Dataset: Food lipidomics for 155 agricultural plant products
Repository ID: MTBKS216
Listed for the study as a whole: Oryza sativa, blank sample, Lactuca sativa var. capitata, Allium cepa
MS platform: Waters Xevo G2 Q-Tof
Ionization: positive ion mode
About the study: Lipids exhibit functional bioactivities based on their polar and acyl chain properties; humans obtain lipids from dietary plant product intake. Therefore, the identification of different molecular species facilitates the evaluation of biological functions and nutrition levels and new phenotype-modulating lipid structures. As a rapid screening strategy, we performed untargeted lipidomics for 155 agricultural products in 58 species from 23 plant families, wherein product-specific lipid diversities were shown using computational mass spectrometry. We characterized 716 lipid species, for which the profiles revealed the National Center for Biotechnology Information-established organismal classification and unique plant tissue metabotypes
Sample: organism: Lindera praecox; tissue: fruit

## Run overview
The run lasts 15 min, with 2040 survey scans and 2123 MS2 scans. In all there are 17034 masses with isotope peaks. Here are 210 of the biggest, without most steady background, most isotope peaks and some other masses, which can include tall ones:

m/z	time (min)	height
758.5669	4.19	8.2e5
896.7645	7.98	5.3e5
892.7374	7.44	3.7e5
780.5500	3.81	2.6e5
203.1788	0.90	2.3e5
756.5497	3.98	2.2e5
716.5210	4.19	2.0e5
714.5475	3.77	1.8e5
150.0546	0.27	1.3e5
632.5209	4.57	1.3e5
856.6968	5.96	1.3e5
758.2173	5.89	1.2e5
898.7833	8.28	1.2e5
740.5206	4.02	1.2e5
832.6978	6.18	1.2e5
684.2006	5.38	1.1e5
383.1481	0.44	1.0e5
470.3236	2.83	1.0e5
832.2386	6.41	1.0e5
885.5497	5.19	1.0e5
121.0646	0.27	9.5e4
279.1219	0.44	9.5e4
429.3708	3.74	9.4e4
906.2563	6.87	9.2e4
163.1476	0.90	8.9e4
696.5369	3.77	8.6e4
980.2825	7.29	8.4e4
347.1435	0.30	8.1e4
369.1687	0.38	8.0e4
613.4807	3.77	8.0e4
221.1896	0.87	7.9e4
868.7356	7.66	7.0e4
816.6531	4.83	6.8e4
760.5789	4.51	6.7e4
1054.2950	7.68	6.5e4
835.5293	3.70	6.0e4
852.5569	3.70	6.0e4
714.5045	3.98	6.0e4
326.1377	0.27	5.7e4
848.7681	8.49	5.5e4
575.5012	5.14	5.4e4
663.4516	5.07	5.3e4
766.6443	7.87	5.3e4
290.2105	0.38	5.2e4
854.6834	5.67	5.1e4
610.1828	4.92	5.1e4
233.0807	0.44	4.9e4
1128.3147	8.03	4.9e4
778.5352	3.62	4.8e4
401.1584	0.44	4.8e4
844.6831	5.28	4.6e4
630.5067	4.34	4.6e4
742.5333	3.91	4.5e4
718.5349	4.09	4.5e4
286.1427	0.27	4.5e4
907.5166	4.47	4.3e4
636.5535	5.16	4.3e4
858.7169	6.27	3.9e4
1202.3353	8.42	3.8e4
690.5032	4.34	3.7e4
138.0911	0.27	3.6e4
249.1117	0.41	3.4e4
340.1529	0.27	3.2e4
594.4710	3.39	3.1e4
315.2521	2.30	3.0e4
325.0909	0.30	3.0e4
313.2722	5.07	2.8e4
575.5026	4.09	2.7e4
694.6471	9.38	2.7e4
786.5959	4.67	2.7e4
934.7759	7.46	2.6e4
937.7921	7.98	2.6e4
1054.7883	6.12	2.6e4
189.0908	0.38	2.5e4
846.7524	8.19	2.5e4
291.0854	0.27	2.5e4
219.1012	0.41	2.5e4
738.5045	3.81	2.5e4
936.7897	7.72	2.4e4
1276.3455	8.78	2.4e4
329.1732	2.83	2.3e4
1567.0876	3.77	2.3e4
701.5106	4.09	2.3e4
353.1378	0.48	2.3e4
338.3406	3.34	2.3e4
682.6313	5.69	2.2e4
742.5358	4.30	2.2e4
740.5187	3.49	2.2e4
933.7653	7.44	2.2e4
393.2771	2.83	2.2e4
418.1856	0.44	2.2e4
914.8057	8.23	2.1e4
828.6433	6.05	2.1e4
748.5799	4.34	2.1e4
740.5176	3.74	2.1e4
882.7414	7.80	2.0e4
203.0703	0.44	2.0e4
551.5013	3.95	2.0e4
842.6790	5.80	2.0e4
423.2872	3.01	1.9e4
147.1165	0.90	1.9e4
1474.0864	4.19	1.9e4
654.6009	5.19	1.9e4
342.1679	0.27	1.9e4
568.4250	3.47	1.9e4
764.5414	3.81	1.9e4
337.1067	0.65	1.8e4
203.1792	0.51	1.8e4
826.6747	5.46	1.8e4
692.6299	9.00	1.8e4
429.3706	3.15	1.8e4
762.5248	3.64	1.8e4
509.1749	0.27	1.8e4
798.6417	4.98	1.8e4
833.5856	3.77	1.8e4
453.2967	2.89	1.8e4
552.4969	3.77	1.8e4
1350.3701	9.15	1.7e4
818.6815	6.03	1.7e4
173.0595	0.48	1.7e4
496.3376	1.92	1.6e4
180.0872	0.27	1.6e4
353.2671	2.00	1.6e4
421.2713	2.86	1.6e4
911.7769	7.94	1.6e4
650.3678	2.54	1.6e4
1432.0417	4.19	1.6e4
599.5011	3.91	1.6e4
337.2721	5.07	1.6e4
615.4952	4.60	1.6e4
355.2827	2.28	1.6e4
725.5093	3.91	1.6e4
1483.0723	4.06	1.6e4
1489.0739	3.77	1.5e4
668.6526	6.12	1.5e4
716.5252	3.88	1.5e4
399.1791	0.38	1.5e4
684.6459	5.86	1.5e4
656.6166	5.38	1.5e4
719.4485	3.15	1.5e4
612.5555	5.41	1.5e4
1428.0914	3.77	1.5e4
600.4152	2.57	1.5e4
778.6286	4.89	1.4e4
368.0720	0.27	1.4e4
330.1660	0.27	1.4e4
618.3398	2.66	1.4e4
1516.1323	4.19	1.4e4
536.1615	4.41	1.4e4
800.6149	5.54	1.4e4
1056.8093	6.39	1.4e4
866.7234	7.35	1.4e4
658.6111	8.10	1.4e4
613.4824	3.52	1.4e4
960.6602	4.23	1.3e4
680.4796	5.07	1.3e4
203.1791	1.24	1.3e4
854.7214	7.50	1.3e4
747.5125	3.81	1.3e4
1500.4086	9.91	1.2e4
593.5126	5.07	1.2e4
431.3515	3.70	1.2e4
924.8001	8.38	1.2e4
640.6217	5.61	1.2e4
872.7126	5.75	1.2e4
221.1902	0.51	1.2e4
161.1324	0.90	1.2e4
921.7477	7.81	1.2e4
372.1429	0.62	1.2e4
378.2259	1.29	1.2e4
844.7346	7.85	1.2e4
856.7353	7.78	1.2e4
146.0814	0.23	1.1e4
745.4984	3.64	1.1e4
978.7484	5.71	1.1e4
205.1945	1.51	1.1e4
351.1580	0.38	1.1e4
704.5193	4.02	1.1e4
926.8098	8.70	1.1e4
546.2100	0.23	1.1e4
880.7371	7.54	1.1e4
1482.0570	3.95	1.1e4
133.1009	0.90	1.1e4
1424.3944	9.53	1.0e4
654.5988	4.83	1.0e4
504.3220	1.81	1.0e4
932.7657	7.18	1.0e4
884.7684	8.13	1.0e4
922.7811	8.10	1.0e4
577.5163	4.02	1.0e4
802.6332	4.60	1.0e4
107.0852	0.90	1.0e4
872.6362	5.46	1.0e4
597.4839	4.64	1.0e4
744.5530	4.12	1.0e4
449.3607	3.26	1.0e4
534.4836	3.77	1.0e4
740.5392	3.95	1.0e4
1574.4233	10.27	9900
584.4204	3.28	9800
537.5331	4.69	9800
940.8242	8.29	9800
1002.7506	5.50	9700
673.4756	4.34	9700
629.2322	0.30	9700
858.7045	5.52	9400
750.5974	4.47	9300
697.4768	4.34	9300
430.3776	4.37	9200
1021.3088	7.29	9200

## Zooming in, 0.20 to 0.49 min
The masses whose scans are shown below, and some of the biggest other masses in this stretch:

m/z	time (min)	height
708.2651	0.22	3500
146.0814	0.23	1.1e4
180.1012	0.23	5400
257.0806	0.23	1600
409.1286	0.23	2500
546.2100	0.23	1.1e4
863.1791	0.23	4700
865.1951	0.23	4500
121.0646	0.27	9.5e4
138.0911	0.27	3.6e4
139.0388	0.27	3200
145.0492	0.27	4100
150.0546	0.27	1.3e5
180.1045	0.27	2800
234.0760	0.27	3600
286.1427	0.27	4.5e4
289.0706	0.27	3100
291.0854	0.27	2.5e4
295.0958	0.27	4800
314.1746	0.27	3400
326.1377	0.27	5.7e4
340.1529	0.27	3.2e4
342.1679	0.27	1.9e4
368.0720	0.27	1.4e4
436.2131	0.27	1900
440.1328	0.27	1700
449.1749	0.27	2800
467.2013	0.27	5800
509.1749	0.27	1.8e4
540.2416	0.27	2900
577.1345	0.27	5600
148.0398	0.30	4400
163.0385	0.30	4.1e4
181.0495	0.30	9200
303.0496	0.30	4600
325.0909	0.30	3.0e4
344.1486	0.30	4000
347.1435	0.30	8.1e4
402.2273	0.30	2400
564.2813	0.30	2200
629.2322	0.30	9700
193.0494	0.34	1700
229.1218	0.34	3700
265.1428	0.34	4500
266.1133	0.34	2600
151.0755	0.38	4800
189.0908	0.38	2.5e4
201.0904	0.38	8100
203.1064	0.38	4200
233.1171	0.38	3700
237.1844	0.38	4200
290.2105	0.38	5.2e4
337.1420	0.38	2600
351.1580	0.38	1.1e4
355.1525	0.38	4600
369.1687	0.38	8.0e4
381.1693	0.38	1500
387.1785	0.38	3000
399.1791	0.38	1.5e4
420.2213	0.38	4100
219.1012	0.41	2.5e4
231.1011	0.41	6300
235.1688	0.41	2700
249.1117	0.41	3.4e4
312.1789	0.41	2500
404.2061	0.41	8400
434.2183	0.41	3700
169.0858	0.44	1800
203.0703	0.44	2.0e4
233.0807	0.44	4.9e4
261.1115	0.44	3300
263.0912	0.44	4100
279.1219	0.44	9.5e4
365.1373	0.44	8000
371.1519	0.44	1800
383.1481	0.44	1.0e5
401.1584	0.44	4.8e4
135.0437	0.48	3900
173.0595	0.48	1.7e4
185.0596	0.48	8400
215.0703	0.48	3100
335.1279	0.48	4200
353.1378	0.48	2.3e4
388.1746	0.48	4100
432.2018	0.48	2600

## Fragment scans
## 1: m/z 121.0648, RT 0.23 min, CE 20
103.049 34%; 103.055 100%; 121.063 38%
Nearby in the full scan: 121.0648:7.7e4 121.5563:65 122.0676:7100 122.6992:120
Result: The ion is C8H9O+. This ion alone may not settle the call. Estimated probability 0.95.
Fragment ions: 103.055 C8H7+

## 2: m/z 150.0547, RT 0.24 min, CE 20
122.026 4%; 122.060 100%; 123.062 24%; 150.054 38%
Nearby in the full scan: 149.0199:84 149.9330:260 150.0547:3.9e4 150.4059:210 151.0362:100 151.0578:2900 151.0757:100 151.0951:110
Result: Ion formula probably C8H8NO2+. Estimated probability 0.81.
Fragment ions: 150.054 C8H8NO2+ (precursor); 122.060 C7H8NO+

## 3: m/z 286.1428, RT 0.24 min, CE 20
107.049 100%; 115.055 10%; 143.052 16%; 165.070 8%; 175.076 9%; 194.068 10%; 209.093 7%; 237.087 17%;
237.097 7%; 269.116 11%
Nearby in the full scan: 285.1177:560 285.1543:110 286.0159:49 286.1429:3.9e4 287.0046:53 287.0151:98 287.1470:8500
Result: The ion is C17H20NO3+. This scan alone may not settle the call. Estimated probability 0.97.
Fragment ions: 269.116 C17H17O3+; 175.076 C11H11O2+; 165.070 C13H9+; 115.055 C9H7+; 107.049 C7H7O+

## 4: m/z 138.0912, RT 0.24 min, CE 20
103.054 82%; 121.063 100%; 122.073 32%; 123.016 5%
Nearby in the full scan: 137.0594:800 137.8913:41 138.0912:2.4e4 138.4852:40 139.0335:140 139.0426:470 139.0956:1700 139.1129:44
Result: The ion is C8H12NO+. Estimated probability 1.00.
Fragment ions: 103.054 C8H7+

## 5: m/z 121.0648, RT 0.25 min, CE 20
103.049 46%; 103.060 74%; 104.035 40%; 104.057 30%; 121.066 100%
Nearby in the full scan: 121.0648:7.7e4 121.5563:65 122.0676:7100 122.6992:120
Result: The ion is C8H9O+. This ion alone may not settle the call. Much of the strong signal is not assigned to this ion.

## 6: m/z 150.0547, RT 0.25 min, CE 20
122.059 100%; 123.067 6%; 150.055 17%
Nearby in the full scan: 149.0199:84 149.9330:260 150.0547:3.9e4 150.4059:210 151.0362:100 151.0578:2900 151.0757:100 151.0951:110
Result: Ion formula probably C8H8NO2+. Estimated probability 0.81.
Fragment ions: 150.055 C8H8NO2+ (precursor); 122.059 C7H8NO+

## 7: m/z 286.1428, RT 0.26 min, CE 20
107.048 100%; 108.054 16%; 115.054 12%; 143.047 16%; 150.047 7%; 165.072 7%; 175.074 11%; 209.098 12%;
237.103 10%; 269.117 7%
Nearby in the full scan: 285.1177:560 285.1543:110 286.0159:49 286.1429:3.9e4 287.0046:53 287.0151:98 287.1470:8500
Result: The ion is C17H20NO3+. Estimated probability 0.99.
Fragment ions: 269.117 C17H17O3+; 209.098 C15H13O+; 175.074 C11H11O2+; 115.054 C9H7+; 107.048 C7H7O+

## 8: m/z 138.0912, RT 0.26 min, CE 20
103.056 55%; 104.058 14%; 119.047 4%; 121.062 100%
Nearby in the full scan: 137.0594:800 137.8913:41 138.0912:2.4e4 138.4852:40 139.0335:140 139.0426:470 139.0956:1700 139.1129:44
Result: The ion is C8H12NO+.

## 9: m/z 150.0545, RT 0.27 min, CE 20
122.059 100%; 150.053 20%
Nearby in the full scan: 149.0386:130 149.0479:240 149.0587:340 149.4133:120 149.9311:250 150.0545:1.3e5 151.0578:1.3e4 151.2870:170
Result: Ion formula probably C8H8NO2+. Estimated probability 0.81.
Fragment ions: 150.053 C8H8NO2+ (precursor); 122.059 C7H8NO+

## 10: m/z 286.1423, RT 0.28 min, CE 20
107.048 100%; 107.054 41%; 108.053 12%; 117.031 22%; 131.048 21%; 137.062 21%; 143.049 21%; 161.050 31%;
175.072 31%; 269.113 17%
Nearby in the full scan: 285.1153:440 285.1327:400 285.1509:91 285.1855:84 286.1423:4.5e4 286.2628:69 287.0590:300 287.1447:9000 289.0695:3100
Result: [M+H]+ of C17H19NO3; probably Coclaurine, COc1cc2c(cc1O)C(Cc1ccc(O)cc1)NCC2 or a near isomer. Estimated probability 0.89.
Candidates for C17H19NO3 [M+H]+, with the chance of each: Coclaurine, COc1cc2c(cc1O)C(Cc1ccc(O)cc1)NCC2, p=0.35; COc1cc2c(cc1O)CCNC2Cc1ccc(O)cc1, p=0.29; COc1c(O)ccc2c1C(Cc1ccc(O)cc1)NCC2, p=0.04; none of these, p=0.32
Fragment ions: 143.049 C10H7O+; 131.048 C9H7O+; 107.048 C7H7O+

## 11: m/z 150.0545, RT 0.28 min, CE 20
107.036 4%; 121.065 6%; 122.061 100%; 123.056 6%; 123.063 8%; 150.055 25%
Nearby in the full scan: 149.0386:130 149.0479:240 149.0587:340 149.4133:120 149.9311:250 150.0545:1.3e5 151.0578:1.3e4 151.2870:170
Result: Ion formula probably C8H8NO2+. Estimated probability 0.81.
Fragment ions: 150.055 C8H8NO2+ (precursor); 122.061 C7H8NO+

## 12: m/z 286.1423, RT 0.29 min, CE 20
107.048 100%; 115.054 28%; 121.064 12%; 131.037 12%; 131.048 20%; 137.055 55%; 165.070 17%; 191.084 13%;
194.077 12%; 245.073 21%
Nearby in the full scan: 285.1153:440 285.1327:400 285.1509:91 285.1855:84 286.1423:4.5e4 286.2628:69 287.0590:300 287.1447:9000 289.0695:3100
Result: [M+H]+ of C17H19NO3; probably Coclaurine, COc1cc2c(cc1O)C(Cc1ccc(O)cc1)NCC2 or a near isomer. Estimated probability 0.78.
Candidates for C17H19NO3 [M+H]+, with the chance of each: Coclaurine, COc1cc2c(cc1O)C(Cc1ccc(O)cc1)NCC2, p=0.35; COc1cc2c(cc1O)CCNC2Cc1ccc(O)cc1, p=0.31; COc1c(O)ccc2c1C(Cc1ccc(O)cc1)NCC2, p=0.03; none of these, p=0.31
Fragment ions: 191.084 C15H11+; 165.070 C13H9+; 131.048 C9H7O+; 121.064 C8H9O+; 115.054 C9H7+; 107.048 C7H7O+

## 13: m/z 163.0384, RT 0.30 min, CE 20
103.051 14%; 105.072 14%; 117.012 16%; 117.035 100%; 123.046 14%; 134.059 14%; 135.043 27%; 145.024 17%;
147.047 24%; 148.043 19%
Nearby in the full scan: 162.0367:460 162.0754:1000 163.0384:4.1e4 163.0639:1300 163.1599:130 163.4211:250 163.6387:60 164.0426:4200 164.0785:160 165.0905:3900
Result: Ion C9H7O3+, likely [M+H]+ of C9H6O3; structure open.

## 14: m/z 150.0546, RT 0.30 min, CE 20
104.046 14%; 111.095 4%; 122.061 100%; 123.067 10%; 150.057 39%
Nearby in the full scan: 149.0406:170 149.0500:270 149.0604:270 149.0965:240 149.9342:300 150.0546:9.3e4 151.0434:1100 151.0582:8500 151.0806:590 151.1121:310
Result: Ion formula probably C8H8NO2+. This spectrum alone may not be enough to confirm it. Estimated probability 0.73.
Candidates for C8H7NO2 [M+H]+, with the chance of each: 5,6-Dihydroxyindole, Oc1cc2cc[nH]c2cc1O, p=0.21; none of these, p=0.79
Fragment ions: 150.057 C8H8NO2+ (precursor); 122.061 C7H8NO+

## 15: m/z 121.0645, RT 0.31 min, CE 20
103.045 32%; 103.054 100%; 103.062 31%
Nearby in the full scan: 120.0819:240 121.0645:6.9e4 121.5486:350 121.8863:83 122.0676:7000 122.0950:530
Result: Ion formula probably C8H9O+. Estimated probability 0.89.
Fragment ions: 103.054 C8H7+

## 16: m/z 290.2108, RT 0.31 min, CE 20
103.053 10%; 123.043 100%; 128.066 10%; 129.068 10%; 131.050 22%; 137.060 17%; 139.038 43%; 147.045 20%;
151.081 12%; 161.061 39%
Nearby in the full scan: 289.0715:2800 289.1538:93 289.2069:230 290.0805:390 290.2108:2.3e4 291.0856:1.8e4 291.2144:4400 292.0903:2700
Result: Ion formula probably C18H28NO2+. Estimated probability 0.85.
Fragment ions: 161.061 C10H9O2+; 147.045 C9H7O2+; 137.060 C8H9O2+; 131.050 C9H7O+; 129.068 C10H9+; 123.043 C7H7O2+; 103.053 C8H7+

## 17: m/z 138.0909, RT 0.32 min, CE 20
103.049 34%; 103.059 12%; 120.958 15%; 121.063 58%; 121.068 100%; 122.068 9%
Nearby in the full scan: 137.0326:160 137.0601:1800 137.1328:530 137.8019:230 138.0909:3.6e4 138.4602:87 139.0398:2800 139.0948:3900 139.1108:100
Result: The ion is C8H12NO+.

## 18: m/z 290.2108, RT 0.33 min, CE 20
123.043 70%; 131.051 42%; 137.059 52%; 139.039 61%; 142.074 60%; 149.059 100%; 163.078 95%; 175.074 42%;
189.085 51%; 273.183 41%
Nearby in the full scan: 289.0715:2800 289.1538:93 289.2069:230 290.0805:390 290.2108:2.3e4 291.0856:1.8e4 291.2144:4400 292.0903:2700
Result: Ion formula probably C18H28NO2+. Much of the strong signal is not assigned to this ion.

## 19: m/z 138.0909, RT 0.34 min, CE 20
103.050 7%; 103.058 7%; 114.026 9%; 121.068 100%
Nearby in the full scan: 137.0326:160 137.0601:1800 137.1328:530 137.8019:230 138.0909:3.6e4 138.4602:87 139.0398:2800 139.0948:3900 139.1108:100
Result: Ion formula probably C8H12NO+.

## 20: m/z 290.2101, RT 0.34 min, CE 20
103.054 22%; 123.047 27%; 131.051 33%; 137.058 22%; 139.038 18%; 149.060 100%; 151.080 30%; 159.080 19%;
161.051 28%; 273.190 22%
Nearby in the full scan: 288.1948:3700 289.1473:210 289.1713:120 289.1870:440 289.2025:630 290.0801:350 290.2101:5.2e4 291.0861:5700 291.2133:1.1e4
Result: Ion formula probably C18H28NO2+. Much of the strong signal is not assigned to this ion.

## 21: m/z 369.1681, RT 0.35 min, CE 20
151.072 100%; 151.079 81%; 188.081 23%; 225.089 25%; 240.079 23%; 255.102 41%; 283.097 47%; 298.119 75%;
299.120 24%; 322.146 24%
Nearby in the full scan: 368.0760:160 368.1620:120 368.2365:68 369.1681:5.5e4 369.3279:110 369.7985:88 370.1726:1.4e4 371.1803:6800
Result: The ion is C22H25O5+. Much of the strong signal is not assigned to this ion.

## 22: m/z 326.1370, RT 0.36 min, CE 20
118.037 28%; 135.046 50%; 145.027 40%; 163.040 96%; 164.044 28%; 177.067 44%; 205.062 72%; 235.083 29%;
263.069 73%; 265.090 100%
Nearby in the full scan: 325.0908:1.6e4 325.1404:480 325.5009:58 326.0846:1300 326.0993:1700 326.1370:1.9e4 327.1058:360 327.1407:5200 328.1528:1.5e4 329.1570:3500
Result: Ion C19H20NO4+, likely [M+H]+ of C19H19NO4; structure open. Estimated probability 0.78.
Candidates for C19H19NO4 [M+H]+, with the chance of each: Bulbocapnine, COc1ccc2c(c1O)-c1c3c(cc4c1C(C2)N(C)CC4)OCO3, p=0.25; N-Methylcalycinine, COc1cc(O)c2c(c1)CC1c3c(cc4c(c3-2)OCO4)CCN1C, p=0.05; none of these, p=0.70
Fragment ions: 263.069 C17H11O3+; 163.040 C9H7O3+; 145.027 C9H5O2+; 135.046 C8H7O2+

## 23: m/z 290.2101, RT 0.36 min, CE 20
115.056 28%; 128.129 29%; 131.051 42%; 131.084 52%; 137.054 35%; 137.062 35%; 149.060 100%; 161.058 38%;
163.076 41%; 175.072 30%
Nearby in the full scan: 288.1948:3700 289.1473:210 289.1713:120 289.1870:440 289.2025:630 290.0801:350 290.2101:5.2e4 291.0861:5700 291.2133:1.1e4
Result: Ion formula probably C18H28NO2+. Much of the strong signal is not assigned to this ion.

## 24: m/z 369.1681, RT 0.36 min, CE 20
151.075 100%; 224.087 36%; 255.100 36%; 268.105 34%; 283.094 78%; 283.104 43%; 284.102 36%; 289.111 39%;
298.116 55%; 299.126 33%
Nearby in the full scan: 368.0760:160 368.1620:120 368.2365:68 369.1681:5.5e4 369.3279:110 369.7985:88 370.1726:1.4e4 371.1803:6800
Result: The ion is C22H25O5+. Much of the strong signal is not assigned to this ion.

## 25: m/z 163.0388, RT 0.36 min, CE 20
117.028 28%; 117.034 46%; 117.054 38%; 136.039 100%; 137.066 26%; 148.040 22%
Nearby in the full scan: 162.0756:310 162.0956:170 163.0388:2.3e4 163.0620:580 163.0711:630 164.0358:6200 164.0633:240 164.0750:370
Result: Appears at about the same time as scan 22, which has this ion among its fragments, so it may be a piece broken off in the ion source. From this scan alone: The ion is C9H7O3+. This scan alone may not settle the call. Much of the strong signal is not assigned to this ion.

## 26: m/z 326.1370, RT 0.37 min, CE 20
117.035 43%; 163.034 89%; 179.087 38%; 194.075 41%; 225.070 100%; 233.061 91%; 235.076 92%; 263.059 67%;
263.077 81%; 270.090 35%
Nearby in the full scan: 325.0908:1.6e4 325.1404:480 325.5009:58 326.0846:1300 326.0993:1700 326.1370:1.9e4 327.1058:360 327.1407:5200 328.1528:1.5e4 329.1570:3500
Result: Ion C19H20NO4+, likely [M+H]+ of C19H19NO4; structure open.

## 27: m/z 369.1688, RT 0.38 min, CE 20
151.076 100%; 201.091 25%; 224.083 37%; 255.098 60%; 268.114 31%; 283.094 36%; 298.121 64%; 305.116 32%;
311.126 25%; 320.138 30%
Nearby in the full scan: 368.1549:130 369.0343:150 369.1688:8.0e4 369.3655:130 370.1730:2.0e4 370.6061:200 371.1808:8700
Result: [M+H-H2O]+ of C22H26O6; best candidate, uncertain: eudesmin, COc1ccc(C2OCC3C(c4ccc(OC)c(OC)c4)OCC23)cc1OC. Estimated probability 0.51.
Candidates for C22H26O6 [M+H-H2O]+, with the chance of each: eudesmin, COc1ccc(C2OCC3C(c4ccc(OC)c(OC)c4)OCC23)cc1OC, p=0.51; none of these, p=0.49
Fragment ions: 311.126 C19H19O4+; 305.116 C20H17O3+; 283.094 C17H15O4+; 201.091 C13H13O2+; 151.076 C9H11O2+

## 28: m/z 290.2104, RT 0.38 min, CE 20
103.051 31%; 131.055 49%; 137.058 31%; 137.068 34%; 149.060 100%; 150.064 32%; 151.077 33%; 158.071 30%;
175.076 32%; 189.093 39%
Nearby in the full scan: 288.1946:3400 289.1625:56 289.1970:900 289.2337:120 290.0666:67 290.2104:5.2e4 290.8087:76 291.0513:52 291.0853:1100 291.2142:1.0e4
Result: Ion C18H28NO2+, likely [M+H]+ of C18H27NO2; structure open. Much of the strong signal is not assigned to this ion.

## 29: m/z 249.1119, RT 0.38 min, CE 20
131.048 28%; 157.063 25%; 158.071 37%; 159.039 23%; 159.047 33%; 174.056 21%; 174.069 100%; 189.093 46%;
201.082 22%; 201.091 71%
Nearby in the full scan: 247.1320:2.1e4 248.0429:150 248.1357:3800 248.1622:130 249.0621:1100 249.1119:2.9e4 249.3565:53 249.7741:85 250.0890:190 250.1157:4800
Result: Ion formula probably C14H17O4+. This scan alone may not settle the call. Much of the strong signal is not assigned to this ion.

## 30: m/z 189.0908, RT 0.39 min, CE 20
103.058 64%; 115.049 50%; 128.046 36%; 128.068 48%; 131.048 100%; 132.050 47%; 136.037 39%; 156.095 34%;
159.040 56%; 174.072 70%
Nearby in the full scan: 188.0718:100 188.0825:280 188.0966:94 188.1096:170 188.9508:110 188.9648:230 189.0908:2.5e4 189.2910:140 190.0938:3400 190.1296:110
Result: The ion is C12H13O2+. This scan alone may not settle the call. Much of the strong signal is not assigned to this ion.

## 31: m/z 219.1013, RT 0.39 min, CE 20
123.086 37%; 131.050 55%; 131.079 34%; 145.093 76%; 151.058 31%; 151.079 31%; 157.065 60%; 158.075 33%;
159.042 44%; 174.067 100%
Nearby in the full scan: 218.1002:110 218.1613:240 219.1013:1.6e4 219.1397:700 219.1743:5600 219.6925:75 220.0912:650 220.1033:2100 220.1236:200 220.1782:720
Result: Ion formula probably C13H15O3+. Much of the strong signal is not assigned to this ion.

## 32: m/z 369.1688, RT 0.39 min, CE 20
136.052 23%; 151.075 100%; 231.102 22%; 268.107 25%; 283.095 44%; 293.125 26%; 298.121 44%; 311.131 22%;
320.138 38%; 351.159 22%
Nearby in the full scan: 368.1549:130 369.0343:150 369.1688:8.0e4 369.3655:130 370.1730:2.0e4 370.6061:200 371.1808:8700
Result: The ion is C22H25O5+. Estimated probability 1.00.
Fragment ions: 351.159 C22H23O4+; 283.095 C17H15O4+; 231.102 C14H15O3+; 151.075 C9H11O2+

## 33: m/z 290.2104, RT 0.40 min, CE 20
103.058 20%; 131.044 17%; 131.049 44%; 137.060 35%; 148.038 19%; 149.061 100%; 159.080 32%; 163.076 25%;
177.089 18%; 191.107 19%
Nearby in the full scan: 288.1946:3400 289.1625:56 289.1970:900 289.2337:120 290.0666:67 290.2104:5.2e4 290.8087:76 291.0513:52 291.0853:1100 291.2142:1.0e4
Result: [M+H]+ of C18H27NO2; best candidate, uncertain: CC(C)=CCCC(C)CC1NCCc2cc(O)c(O)cc21. Estimated probability 0.61.
Candidates, with the chance of each: CC(C)=CCCC(C)CC1NCCc2cc(O)c(O)cc21 as [M+H]+, p=0.61; 3-Hydroxybakuchiol, C=CC(C)(C=Cc1ccc(O)c(O)c1)CCC=C(C)C as [M+NH4]+, p=0.11; none of these, p=0.28
Fragment ions: 191.107 C12H15O2+; 163.076 C10H11O2+; 159.080 C11H11O+; 149.061 C9H9O2+; 148.038 C8H6NO2+; 137.060 C8H9O2+; 131.049 C9H7O+

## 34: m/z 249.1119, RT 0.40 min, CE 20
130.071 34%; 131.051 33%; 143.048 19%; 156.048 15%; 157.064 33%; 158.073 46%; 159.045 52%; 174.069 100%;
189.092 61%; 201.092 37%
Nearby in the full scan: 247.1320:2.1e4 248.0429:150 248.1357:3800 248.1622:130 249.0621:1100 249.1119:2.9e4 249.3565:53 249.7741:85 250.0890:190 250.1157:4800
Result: Ion formula probably C14H17O4+. This scan alone may not settle the call. Much of the strong signal is not assigned to this ion.

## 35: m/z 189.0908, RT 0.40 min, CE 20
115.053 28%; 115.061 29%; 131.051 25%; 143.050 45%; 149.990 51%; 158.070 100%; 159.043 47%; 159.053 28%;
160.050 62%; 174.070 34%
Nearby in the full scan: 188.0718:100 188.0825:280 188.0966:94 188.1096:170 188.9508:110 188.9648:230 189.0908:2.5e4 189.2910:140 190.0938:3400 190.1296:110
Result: Elutes with scan 34, which has this ion among its fragments, so it may be a piece formed before the scan. Without that clue: The ion is C12H13O2+. This scan alone may not settle the call. Much of the strong signal is not assigned to this ion.

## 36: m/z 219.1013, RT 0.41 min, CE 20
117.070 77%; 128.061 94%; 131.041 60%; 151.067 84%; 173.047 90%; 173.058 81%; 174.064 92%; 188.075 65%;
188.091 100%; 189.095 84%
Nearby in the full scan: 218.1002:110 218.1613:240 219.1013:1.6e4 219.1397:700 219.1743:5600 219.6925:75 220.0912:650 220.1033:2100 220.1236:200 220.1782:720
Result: Ion formula probably C13H15O3+. Much of the strong signal is not assigned to this ion.

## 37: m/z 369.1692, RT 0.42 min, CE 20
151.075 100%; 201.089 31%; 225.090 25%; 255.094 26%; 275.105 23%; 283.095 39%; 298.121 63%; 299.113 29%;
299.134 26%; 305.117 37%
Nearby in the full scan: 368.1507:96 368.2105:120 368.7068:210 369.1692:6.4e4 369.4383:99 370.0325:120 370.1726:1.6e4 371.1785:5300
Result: The ion is C22H25O5+. Estimated probability 0.97.
Fragment ions: 305.117 C20H17O3+; 283.095 C17H15O4+; 275.105 C19H15O2+; 225.090 C15H13O2+; 201.089 C13H13O2+; 151.075 C9H11O2+

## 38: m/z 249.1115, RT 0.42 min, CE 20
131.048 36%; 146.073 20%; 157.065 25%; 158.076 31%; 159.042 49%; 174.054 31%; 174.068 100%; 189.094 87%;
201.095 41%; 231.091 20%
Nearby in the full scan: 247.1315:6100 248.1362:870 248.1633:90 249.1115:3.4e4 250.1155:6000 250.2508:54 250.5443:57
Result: Ion formula probably C14H17O4+. This scan alone may not settle the call. Much of the strong signal is not assigned to this ion.

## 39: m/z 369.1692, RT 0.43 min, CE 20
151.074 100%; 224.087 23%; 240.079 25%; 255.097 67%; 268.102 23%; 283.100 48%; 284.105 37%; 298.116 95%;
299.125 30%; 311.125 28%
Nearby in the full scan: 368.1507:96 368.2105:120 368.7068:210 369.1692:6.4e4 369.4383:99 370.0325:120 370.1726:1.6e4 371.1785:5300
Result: The ion is C22H25O5+. Much of the strong signal is not assigned to this ion.

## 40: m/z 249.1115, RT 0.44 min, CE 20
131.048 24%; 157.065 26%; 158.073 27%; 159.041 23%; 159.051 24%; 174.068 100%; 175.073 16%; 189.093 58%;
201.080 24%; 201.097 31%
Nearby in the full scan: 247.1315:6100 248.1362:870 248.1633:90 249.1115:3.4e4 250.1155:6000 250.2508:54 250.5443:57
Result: The ion is C14H17O4+. Estimated probability 1.00.
Fragment ions: 189.093 C12H13O2+; 157.065 C11H9O+; 131.048 C9H7O+

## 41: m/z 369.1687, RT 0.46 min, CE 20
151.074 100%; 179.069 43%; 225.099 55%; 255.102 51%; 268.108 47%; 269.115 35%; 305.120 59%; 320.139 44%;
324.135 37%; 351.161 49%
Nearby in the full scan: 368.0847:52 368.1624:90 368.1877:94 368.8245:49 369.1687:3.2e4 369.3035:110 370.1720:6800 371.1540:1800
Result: Ion formula probably C22H25O5+. Much of the strong signal is not assigned to this ion.

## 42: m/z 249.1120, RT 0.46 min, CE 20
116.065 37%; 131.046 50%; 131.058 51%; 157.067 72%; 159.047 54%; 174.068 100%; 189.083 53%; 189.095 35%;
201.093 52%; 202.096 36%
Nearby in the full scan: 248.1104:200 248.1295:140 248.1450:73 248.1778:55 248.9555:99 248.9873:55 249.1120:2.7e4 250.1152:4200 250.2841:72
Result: Ion formula probably C14H17O4+. Much of the strong signal is not assigned to this ion.

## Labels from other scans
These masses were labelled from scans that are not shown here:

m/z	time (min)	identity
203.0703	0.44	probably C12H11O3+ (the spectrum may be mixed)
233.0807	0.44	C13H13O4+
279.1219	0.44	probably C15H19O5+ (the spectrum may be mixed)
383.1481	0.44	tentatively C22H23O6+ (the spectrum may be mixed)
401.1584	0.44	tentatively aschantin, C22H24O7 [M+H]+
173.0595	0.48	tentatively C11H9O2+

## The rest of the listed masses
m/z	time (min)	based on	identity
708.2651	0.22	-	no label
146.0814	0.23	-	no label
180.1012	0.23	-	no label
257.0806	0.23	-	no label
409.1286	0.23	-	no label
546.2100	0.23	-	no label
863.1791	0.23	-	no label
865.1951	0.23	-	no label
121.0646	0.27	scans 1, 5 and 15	probably C8H9O+
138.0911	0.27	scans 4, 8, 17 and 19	C8H12NO+
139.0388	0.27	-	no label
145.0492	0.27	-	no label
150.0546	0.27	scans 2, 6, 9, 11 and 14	tentatively C8H8NO2+
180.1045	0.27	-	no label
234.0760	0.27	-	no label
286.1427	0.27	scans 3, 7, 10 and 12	likely Coclaurine or an isomer, C17H19NO3 [M+H]+
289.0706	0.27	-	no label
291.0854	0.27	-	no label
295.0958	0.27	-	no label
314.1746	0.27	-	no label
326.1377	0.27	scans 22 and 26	probably C19H19NO4 [M+H]+
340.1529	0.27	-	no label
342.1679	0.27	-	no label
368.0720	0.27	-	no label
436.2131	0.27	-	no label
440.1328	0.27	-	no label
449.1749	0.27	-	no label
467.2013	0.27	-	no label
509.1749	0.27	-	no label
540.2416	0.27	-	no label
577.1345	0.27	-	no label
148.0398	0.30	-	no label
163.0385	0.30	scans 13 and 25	probably C9H6O3 [M+H]+
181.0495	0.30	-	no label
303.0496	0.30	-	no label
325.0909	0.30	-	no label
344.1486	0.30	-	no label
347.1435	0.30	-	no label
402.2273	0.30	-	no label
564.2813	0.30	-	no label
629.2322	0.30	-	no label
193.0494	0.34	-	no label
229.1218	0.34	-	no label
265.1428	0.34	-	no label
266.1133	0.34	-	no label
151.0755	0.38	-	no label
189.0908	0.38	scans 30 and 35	probably C12H13O2+ (the spectrum may be mixed)
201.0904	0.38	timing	probably an in-source fragment of the molecule that gives 249.1117 (tentatively C14H17O4+)
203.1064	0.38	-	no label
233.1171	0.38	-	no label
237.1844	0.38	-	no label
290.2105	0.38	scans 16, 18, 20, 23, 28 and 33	tentatively CC(C)=CCCC(C)CC1NCCc2cc(O)c(O)cc21, C18H27NO2 [M+H]+
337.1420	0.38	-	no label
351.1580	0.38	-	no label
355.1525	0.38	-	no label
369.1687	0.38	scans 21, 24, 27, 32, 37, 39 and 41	tentatively eudesmin, C22H26O6 [M+H-H2O]+
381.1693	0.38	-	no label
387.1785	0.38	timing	probably [M+H]+ of the molecule that gives 369.1687 (tentatively eudesmin)
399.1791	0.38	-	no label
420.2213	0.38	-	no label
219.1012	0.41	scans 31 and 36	tentatively C13H15O3+ (the spectrum may be mixed)
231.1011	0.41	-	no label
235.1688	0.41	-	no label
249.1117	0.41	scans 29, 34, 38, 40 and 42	tentatively C14H17O4+ (the spectrum may be mixed)
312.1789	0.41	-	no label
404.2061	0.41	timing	probably [M+NH4]+ of the molecule that gives 369.1687 (tentatively eudesmin)
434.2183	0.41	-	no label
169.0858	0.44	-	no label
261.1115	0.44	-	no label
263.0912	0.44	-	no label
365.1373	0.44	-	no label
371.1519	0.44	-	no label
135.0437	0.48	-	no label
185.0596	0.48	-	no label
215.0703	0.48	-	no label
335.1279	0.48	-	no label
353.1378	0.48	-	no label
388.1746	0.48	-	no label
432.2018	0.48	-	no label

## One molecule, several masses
- At 0.38 min, 3 masses probably come from one molecule, tentatively eudesmin (C22H26O6): 369.1687 [M+H-H2O]+, 387.1785 [M+H]+ and 404.2061 [M+NH4]+.